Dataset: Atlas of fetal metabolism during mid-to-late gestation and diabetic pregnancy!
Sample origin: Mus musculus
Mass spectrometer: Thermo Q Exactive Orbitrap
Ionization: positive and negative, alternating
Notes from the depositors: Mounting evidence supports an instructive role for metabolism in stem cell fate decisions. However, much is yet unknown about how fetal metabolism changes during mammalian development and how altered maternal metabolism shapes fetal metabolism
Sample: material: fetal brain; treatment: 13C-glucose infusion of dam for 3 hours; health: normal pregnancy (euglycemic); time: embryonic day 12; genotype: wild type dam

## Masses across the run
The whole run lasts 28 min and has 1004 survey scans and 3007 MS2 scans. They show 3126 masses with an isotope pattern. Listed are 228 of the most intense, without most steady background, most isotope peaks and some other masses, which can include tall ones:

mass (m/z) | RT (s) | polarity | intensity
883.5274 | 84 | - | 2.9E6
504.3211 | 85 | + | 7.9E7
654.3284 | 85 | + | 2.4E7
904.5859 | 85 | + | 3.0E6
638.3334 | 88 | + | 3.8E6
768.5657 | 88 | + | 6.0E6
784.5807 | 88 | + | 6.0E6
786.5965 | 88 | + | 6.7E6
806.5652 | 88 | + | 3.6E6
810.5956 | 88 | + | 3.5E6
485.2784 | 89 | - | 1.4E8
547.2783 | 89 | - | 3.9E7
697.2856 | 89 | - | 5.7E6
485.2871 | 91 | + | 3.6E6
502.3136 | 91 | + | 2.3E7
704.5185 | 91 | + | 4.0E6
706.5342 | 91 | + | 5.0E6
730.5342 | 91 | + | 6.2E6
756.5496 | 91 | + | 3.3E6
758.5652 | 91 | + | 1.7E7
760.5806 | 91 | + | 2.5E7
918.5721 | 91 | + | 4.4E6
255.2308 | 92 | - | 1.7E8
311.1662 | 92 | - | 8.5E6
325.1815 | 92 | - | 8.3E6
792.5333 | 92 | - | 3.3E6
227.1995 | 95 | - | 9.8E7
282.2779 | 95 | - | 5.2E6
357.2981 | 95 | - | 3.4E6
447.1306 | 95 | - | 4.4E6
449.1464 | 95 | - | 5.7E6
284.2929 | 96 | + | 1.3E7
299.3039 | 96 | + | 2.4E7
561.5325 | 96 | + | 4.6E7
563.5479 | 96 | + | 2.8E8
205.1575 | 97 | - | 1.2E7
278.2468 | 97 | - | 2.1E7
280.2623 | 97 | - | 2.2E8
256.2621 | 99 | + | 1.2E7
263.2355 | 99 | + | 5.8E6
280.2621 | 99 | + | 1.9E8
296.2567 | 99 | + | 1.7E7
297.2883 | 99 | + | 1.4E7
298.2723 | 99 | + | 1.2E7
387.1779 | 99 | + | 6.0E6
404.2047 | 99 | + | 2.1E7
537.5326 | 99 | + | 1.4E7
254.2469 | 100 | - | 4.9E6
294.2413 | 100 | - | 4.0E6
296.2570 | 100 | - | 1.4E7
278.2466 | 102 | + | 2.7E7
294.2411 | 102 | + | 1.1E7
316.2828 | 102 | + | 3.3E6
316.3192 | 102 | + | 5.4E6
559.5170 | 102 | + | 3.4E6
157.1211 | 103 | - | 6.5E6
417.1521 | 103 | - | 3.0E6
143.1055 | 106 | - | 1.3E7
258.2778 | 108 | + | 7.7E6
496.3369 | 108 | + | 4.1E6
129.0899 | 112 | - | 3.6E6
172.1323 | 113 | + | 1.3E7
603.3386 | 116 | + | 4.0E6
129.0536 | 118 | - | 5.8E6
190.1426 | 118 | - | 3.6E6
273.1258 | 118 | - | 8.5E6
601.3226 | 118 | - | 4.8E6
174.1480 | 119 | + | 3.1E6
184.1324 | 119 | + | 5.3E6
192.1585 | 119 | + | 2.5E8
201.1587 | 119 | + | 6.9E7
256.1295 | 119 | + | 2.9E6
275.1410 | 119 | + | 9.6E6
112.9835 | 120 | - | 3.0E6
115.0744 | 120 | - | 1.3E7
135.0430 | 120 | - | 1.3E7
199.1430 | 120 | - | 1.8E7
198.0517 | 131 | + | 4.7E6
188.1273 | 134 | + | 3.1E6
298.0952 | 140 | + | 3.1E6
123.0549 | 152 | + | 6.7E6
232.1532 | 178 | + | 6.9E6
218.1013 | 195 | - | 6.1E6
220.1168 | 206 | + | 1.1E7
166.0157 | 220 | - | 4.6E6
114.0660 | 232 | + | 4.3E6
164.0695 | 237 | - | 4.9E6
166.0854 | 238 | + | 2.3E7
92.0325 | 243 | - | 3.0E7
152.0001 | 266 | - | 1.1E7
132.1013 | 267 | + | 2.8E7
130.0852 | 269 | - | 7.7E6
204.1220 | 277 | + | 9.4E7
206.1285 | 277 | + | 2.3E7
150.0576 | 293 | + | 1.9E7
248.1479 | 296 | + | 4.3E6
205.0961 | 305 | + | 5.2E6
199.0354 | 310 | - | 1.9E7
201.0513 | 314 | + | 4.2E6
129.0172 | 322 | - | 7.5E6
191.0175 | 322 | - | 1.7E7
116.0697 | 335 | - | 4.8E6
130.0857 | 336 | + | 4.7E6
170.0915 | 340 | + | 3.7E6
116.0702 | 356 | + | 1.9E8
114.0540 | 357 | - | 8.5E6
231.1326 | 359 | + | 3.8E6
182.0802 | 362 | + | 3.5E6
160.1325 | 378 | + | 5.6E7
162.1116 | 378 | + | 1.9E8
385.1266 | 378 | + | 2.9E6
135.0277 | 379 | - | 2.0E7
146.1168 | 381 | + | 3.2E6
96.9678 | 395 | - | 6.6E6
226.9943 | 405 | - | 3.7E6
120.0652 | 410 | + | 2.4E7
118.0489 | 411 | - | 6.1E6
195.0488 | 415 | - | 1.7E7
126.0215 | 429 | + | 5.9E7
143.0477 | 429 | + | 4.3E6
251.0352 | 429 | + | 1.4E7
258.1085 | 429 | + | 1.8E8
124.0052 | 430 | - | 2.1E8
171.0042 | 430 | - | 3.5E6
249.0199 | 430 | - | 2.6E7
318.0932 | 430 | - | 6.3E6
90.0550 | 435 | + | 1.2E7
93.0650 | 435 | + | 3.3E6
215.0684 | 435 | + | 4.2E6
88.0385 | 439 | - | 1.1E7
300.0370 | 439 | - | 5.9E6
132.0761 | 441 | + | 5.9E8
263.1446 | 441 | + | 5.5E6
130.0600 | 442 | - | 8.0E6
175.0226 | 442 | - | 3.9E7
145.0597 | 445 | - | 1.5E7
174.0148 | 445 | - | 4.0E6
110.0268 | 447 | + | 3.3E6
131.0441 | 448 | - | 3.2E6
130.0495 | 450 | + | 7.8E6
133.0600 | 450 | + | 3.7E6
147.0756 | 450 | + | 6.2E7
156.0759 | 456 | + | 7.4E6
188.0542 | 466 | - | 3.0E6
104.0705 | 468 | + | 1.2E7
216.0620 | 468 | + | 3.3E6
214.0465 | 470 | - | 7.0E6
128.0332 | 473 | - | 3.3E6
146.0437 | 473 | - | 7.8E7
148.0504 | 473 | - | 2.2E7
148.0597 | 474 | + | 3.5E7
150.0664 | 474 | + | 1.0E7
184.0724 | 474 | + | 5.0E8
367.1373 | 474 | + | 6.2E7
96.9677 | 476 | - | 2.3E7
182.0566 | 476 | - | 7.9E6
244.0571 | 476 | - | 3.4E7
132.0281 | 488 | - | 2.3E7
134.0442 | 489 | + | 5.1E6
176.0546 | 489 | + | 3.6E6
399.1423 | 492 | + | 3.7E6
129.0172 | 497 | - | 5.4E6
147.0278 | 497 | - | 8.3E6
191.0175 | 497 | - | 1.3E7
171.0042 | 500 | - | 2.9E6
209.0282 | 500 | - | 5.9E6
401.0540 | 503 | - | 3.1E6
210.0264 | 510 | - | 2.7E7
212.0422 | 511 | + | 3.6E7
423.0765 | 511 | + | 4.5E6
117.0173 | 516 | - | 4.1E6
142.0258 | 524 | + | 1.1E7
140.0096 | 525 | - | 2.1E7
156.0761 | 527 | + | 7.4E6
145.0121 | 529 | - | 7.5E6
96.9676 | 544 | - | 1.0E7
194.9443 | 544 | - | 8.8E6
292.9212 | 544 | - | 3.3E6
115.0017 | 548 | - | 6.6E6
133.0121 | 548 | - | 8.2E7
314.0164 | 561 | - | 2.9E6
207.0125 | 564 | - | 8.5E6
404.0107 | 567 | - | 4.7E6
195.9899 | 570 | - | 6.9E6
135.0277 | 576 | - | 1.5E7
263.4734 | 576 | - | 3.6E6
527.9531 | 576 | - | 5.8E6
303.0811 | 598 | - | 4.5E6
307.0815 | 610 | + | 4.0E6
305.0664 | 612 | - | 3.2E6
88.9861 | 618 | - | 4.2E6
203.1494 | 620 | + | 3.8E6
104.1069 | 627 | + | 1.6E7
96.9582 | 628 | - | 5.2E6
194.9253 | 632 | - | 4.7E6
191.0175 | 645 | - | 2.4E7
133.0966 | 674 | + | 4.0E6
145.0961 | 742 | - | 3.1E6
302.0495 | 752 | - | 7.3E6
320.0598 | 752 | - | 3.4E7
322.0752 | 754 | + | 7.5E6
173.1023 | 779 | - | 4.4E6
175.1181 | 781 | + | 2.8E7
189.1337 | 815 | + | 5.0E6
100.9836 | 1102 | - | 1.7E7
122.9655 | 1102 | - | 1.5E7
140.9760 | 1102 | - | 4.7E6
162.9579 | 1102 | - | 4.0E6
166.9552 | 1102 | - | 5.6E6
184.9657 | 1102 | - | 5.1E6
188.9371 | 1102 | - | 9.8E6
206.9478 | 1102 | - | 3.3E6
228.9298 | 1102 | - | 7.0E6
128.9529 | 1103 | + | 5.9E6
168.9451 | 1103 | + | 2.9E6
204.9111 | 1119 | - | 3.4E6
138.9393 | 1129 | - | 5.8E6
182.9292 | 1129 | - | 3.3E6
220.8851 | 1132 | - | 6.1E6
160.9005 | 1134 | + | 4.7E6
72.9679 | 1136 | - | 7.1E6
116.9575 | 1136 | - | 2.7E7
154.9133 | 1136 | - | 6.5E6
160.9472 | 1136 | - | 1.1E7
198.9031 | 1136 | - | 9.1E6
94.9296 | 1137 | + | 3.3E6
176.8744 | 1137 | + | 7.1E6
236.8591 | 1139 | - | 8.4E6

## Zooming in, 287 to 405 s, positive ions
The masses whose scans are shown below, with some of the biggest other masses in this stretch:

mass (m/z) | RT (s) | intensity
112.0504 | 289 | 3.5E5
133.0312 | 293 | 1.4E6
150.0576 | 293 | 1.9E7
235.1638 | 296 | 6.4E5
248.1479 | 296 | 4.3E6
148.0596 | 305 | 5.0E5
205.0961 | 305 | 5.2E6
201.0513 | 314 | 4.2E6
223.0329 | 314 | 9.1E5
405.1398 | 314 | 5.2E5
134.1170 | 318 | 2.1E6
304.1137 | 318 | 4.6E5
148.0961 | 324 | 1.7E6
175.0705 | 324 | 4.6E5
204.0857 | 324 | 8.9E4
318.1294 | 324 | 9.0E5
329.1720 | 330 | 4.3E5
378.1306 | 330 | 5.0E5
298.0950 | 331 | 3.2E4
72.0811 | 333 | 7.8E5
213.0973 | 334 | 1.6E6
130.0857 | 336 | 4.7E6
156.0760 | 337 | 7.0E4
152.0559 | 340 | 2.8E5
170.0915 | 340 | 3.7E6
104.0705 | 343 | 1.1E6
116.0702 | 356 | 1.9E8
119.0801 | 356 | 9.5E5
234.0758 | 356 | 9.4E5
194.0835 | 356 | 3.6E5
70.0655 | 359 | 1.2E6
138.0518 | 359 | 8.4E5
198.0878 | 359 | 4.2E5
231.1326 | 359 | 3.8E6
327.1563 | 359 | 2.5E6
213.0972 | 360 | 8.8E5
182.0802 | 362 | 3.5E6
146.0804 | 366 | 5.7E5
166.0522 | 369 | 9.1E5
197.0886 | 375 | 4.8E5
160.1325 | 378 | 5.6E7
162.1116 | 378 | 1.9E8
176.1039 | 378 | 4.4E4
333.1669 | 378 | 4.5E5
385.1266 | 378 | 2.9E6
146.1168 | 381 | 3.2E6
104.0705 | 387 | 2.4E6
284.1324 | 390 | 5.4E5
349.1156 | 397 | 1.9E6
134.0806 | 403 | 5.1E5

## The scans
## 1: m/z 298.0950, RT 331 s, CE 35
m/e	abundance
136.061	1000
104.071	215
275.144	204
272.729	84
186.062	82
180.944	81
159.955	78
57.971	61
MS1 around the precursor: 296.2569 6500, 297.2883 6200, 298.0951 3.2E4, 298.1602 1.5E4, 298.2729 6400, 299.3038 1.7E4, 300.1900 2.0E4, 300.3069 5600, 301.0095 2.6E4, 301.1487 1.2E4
Best ion formula, uncertain: C11H16N5O3S+. Confidence 0.68.
Peak assignments: 104.071 = C4H10NO2+ (loss of C7H6N4OS); 136.061 = C5H6N5+ (loss of C6H10O3S); 186.062 = C5H8N5O3+ (loss of C6H8S)

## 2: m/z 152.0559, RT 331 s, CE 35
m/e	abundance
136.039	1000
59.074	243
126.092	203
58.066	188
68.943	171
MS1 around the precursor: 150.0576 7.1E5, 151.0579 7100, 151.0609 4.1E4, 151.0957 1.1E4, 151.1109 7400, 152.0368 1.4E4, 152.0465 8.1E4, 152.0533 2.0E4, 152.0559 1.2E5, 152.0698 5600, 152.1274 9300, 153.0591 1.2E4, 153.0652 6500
Best ion formula, uncertain: C5H6N5O+. This scan alone may not settle the call. Confidence 0.70. The spectrum may be mixed.
Peak assignments: 136.039 = C5H4N4O+•

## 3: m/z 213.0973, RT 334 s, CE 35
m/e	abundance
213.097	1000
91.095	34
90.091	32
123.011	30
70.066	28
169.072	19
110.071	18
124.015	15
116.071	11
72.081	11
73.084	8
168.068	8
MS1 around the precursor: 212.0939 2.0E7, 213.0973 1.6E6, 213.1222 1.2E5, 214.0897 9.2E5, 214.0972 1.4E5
Ion formula C7H18NO4S+; adduct and structure open. The selected precursor is its M+1 isotope peak. Confidence 0.98.

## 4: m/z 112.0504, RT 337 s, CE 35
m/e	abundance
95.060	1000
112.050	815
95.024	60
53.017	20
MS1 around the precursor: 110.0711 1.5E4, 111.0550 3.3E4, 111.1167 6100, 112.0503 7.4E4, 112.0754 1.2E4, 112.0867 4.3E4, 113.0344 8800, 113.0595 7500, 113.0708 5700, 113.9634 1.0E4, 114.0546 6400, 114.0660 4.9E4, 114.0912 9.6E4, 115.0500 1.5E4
Ion formula C4H6N3O+; adduct and structure open. This scan alone may not settle the call. Much of the strong signal is not assigned to this ion.

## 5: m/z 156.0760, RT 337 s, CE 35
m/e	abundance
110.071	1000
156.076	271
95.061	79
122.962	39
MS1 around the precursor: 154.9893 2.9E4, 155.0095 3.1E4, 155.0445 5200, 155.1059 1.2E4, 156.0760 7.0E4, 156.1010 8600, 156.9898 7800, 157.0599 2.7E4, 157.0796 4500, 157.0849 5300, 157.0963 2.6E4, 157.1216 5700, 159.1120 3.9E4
Ion C6H10N3O2+, likely [M+H]+ of C6H9N3O2; structure open. Confidence 0.77.
Peak assignments: 95.061 = C5H7N2+ (loss of CH3NO2); 110.071 = C5H8N3+ (loss of CH2O2); 156.076 = C6H10N3O2+ (precursor)
Chance of each structure for C6H9N3O2 [M+H]+: 0.32 histidine, NC(Cc1c[nH]cn1)C(=O)O; 0.05 3-(1-Pyrazolyl)-alanine, NC(Cn1cccn1)C(=O)O; 0.03 Cc1ncc(N)n1CC(=O)O (in silico); 0.60 other

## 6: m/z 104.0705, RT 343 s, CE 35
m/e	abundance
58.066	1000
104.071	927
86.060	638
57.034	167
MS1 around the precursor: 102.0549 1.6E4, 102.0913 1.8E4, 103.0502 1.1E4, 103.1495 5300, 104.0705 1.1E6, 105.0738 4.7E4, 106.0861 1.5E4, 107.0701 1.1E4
[M+H]+ of C4H9NO2, probably 3-aminoisobutanoic acid, CC(CN)C(=O)O. Confidence 0.70.
Peak assignments: 57.034 = C3H5O+ (loss of CH5NO); 58.066 = C3H8N+ (loss of CH2O2); 86.060 = C4H8NO+ (loss of H2O); 104.071 = C4H10NO2+ (precursor)
Chance of each structure for C4H9NO2 [M+H]+: 0.70 3-aminoisobutanoic acid, CC(CN)C(=O)O; 0.30 other

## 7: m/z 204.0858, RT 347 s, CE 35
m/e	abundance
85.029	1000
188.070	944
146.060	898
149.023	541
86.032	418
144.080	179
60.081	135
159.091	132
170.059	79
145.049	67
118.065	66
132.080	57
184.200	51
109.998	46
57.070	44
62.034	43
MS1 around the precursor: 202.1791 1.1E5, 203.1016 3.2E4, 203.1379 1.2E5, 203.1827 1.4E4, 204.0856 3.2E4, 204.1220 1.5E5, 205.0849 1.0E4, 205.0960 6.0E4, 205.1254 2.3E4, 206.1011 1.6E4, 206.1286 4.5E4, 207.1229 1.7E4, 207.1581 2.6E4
Ion formula C8H14NO5+; adduct and structure open. This ion alone may not settle the call. Much of the strong signal is not assigned to this ion. The spectrum may be mixed.

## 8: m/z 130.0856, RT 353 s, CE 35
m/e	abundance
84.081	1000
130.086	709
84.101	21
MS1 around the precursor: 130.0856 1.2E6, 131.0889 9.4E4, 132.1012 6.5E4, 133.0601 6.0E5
Ion C6H12NO2+, likely [M+H]+ of C6H11NO2; structure open. Confidence 0.79. Likely class: Carboxylic acids and derivatives.
Peak assignments: 84.081 = C5H10N+ (loss of CH2O2); 130.086 = C6H12NO2+ (precursor)

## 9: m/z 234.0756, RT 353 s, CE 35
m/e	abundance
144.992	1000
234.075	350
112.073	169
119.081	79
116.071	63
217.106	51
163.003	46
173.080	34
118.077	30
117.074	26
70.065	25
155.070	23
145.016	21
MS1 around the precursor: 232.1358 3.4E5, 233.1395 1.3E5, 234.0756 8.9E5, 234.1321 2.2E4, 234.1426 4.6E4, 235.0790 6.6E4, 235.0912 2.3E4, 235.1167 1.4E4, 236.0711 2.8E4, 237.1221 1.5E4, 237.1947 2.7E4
Ion C7H17NNaO4S+, likely [M+Na]+ of C7H17NO4S; structure open. Confidence 0.77. Likely class: Organic sulfonic acids and derivatives.
Peak assignments: 112.073 = C4H11NNaO+ (loss of C3H6O3S); 116.071 = C5H10NO2+; 144.992 = C3H6NaO3S+ (loss of C4H11NO); 163.003 = C3H8NaO4S+ (loss of C4H9N); 234.075 = C7H17NNaO4S+ (precursor)
Chance of each structure for C7H17NO4S [M+Na]+: 0.37 C[N+](C)(CCO)CCCS(=O)(=O)[O-]; 0.03 CCN(CCO)CCCS(=O)(=O)O (in silico); 0.60 other

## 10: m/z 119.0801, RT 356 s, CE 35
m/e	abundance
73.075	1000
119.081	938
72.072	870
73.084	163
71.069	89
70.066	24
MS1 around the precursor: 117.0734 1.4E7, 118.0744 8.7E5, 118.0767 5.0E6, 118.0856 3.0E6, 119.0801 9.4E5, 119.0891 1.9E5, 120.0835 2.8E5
Precursor loses CH2O2 to 73.075. Small ions: 73.075 C3H9N2+.

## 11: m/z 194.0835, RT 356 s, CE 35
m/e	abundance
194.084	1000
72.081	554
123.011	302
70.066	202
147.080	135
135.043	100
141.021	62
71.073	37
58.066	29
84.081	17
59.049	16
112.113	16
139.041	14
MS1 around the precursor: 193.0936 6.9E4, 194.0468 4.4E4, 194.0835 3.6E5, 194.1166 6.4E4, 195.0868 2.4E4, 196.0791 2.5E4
Best ion formula, uncertain: C7H16NO3S+. Confidence 0.77.
Peak assignments: 58.066 = C3H8N+ (loss of C4H8O3S); 70.066 = C4H8N+ (loss of C3H8O3S); 72.081 = C4H10N+ (loss of C3H6O3S); 123.011 = C3H7O3S+ (loss of C4H9N); 194.084 = C7H16NO3S+ (precursor)

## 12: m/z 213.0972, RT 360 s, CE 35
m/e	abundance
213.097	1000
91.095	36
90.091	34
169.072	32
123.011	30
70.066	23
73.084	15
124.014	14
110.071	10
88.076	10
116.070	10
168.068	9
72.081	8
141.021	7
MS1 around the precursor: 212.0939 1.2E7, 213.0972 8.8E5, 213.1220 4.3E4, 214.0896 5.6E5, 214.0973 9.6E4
Ion formula C7H18NO4S+; adduct and structure open. Confidence 0.98. Likely class: Organic sulfonic acids and derivatives. The selected precursor is its M+1 isotope peak.

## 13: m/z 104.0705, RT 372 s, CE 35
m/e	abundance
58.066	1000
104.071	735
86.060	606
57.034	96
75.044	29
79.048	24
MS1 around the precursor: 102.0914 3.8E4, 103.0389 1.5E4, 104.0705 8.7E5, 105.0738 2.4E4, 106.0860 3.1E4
[M+H]+ of C4H9NO2, probably 3-aminoisobutanoic acid, CC(CN)C(=O)O. Confidence 0.70.
Peak assignments: 57.034 = C3H5O+ (loss of CH5NO); 58.066 = C3H8N+ (loss of CH2O2); 86.060 = C4H8NO+ (loss of H2O); 104.071 = C4H10NO2+ (precursor)
Chance of each structure for C4H9NO2 [M+H]+: 0.70 3-aminoisobutanoic acid, CC(CN)C(=O)O; 0.30 other

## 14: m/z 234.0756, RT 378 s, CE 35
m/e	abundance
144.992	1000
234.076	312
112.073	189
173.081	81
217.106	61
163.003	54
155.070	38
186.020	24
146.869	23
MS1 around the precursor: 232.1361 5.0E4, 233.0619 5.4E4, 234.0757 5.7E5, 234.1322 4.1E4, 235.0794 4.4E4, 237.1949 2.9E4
[M+Na]+ of C7H17NO4S; best candidate, uncertain: C[N+](C)(CCO)CCCS(=O)(=O)[O-]. Confidence 0.59. Likely class: Organic sulfonic acids and derivatives.
Peak assignments: 112.073 = C4H11NNaO+ (loss of C3H6O3S); 144.992 = C3H6NaO3S+ (loss of C4H11NO); 163.003 = C3H8NaO4S+ (loss of C4H9N); 234.076 = C7H17NNaO4S+ (precursor)
Chance of each structure for C7H17NO4S [M+Na]+: 0.59 C[N+](C)(CCO)CCCS(=O)(=O)[O-]; 0.41 other

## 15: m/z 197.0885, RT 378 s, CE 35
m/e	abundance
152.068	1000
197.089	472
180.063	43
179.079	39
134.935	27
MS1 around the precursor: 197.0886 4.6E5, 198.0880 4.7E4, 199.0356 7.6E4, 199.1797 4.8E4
Ion C7H14N2NaO3+, likely [M+Na]+ of C7H14N2O3; structure open. Confidence 0.87. Likely class: Carboxylic acids and derivatives. This scan alone may not settle the call.
Peak assignments: 152.068 = C6H11NNaO2+ (loss of CH3NO); 180.063 = C7H11NNaO3+ (loss of NH3); 197.089 = C7H14N2NaO3+ (precursor)
Chance of each structure for C7H14N2O3 [M+Na]+: 0.16 N-epsilon-Formyl-L-lysine, NC(CCCCNC=O)C(=O)O; 0.84 other

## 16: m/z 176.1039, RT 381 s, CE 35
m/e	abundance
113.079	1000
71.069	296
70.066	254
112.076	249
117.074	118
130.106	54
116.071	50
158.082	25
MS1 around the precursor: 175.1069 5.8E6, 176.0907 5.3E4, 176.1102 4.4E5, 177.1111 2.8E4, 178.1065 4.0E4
Small ions: 116.071 C5H10NO2+, 112.076 C6H10NO+, 70.066 C4H8N+. Possible markers: 70.066 (proline immonium). The spectrum may be mixed.

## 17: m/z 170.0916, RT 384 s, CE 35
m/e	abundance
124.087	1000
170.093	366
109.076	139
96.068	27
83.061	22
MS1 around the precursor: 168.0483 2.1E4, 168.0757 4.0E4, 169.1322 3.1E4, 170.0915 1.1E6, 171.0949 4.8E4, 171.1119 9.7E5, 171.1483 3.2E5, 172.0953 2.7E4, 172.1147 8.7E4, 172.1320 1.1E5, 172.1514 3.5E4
[M+H]+ of C7H11N3O2, probably 1-Methyl-L-histidine, Cn1cnc(CC(N)C(=O)O)c1. Confidence 0.79. Likely class: Carboxylic acids and derivatives.
Peak assignments: 109.076 = C6H9N2+ (loss of CH3NO2); 124.087 = C6H10N3+ (loss of CH2O2); 170.093 = C7H12N3O2+ (precursor)
Chance of each structure for C7H11N3O2 [M+H]+: 0.79 1-Methyl-L-histidine, Cn1cnc(CC(N)C(=O)O)c1; 0.04 3-methylhistidine, Cn1cncc1CC(N)C(=O)O; 0.17 other

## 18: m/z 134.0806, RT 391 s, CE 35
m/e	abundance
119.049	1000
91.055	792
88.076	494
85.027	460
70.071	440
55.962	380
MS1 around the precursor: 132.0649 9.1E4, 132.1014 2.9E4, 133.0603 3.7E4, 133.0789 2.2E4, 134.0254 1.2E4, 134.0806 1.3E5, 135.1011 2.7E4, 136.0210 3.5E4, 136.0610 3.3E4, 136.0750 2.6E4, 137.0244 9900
Best ion formula, uncertain: C5H12NO3+. Much of the strong signal is not assigned to this ion.

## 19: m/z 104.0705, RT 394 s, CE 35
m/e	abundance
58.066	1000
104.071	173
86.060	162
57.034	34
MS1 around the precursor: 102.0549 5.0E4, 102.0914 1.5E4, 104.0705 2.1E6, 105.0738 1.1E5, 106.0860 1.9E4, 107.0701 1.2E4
[M+H]+ of C4H9NO2, probably 3-aminoisobutanoic acid, CC(CN)C(=O)O. Confidence 0.70.
Peak assignments: 58.066 = C3H8N+ (loss of CH2O2); 86.060 = C4H8NO+ (loss of H2O); 104.071 = C4H10NO2+ (precursor)
Chance of each structure for C4H9NO2 [M+H]+: 0.70 3-aminoisobutanoic acid, CC(CN)C(=O)O; 0.30 other

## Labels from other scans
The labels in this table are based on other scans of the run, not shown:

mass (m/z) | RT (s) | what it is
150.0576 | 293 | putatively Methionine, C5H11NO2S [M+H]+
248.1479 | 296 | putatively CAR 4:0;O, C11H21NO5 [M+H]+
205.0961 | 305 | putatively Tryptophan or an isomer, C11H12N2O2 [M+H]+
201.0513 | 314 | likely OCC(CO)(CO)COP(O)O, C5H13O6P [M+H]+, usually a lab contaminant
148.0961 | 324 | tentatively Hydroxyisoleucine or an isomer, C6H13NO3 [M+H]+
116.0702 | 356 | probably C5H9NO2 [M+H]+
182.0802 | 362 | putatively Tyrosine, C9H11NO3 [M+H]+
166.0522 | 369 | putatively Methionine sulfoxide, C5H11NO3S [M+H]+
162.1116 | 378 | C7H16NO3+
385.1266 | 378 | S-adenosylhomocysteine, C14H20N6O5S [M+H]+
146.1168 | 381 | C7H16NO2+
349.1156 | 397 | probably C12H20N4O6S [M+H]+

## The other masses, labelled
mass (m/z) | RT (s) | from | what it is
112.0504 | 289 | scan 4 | probably C4H6N3O+ (the spectrum may be mixed)
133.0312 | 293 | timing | probably [M+H-NH3]+ of the molecule that gives 150.0576 (putatively Methionine)
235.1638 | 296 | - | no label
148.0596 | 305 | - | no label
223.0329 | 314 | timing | probably [M+Na]+ of the molecule that gives 201.0513 (likely OCC(CO)(CO)COP(O)O), usually a lab contaminant
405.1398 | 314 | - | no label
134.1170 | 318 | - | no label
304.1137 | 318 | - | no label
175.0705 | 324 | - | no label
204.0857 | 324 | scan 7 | probably C8H14NO5+ (the spectrum may be mixed)
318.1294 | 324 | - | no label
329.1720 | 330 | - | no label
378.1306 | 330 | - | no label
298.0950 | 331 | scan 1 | tentatively C11H16N5O3S+
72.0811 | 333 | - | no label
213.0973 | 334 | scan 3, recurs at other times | perhaps an isotope peak of C7H18NO4S+ (perhaps background, or a peak's tail)
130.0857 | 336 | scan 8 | probably C6H11NO2 [M+H]+
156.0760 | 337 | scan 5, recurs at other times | probably C6H9N3O2 [M+H]+ (perhaps background, or a peak's tail)
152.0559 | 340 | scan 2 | tentatively C5H6N5O+ (the spectrum may be mixed)
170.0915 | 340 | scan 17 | likely 1-Methyl-L-histidine, C7H11N3O2 [M+H]+
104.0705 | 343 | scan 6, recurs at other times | likely 3-aminoisobutanoic acid, C4H9NO2 [M+H]+ (perhaps background, or a peak's tail)
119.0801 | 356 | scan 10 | no label
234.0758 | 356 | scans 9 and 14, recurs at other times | tentatively C[N+](C)(CCO)CCCS(=O)(=O)[O-], C7H17NO4S [M+Na]+, usually a lab contaminant (perhaps background, or a peak's tail)
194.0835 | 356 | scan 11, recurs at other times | tentatively C7H16NO3S+ (perhaps background, or a peak's tail)
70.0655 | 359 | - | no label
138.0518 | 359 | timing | probably [M+Na]+ of the molecule that gives 116.0702 (C5H9NO2)
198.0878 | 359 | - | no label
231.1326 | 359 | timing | probably [2M+H]+ of the molecule that gives 116.0702 (C5H9NO2)
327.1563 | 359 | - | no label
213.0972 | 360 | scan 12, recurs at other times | perhaps an isotope peak of C7H18NO4S+ (perhaps background, or a peak's tail)
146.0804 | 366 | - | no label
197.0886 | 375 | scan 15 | probably C7H14N2O3 [M+Na]+
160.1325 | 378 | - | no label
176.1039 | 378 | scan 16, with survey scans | probably an isotope peak of 175.1068
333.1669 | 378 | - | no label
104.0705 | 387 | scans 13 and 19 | likely 3-aminoisobutanoic acid, C4H9NO2 [M+H]+
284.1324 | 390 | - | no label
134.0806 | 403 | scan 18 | tentatively C5H12NO3+ (the spectrum may be mixed)

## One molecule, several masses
- At 293 s, 2 masses probably come from one molecule, putatively Methionine (C5H11NO2S): 150.0576 [M+H]+ and 133.0312 [M+H-NH3]+.
- At 314 s, 2 masses probably come from one molecule, likely OCC(CO)(CO)COP(O)O (C5H13O6P), usually a lab contaminant: 201.0513 [M+H]+ and 223.0329 [M+Na]+.
- At 356 s, 3 masses probably come from one molecule, C5H9NO2: 116.0702 [M+H]+, 138.0518 [M+Na]+ and 231.1326 [2M+H]+.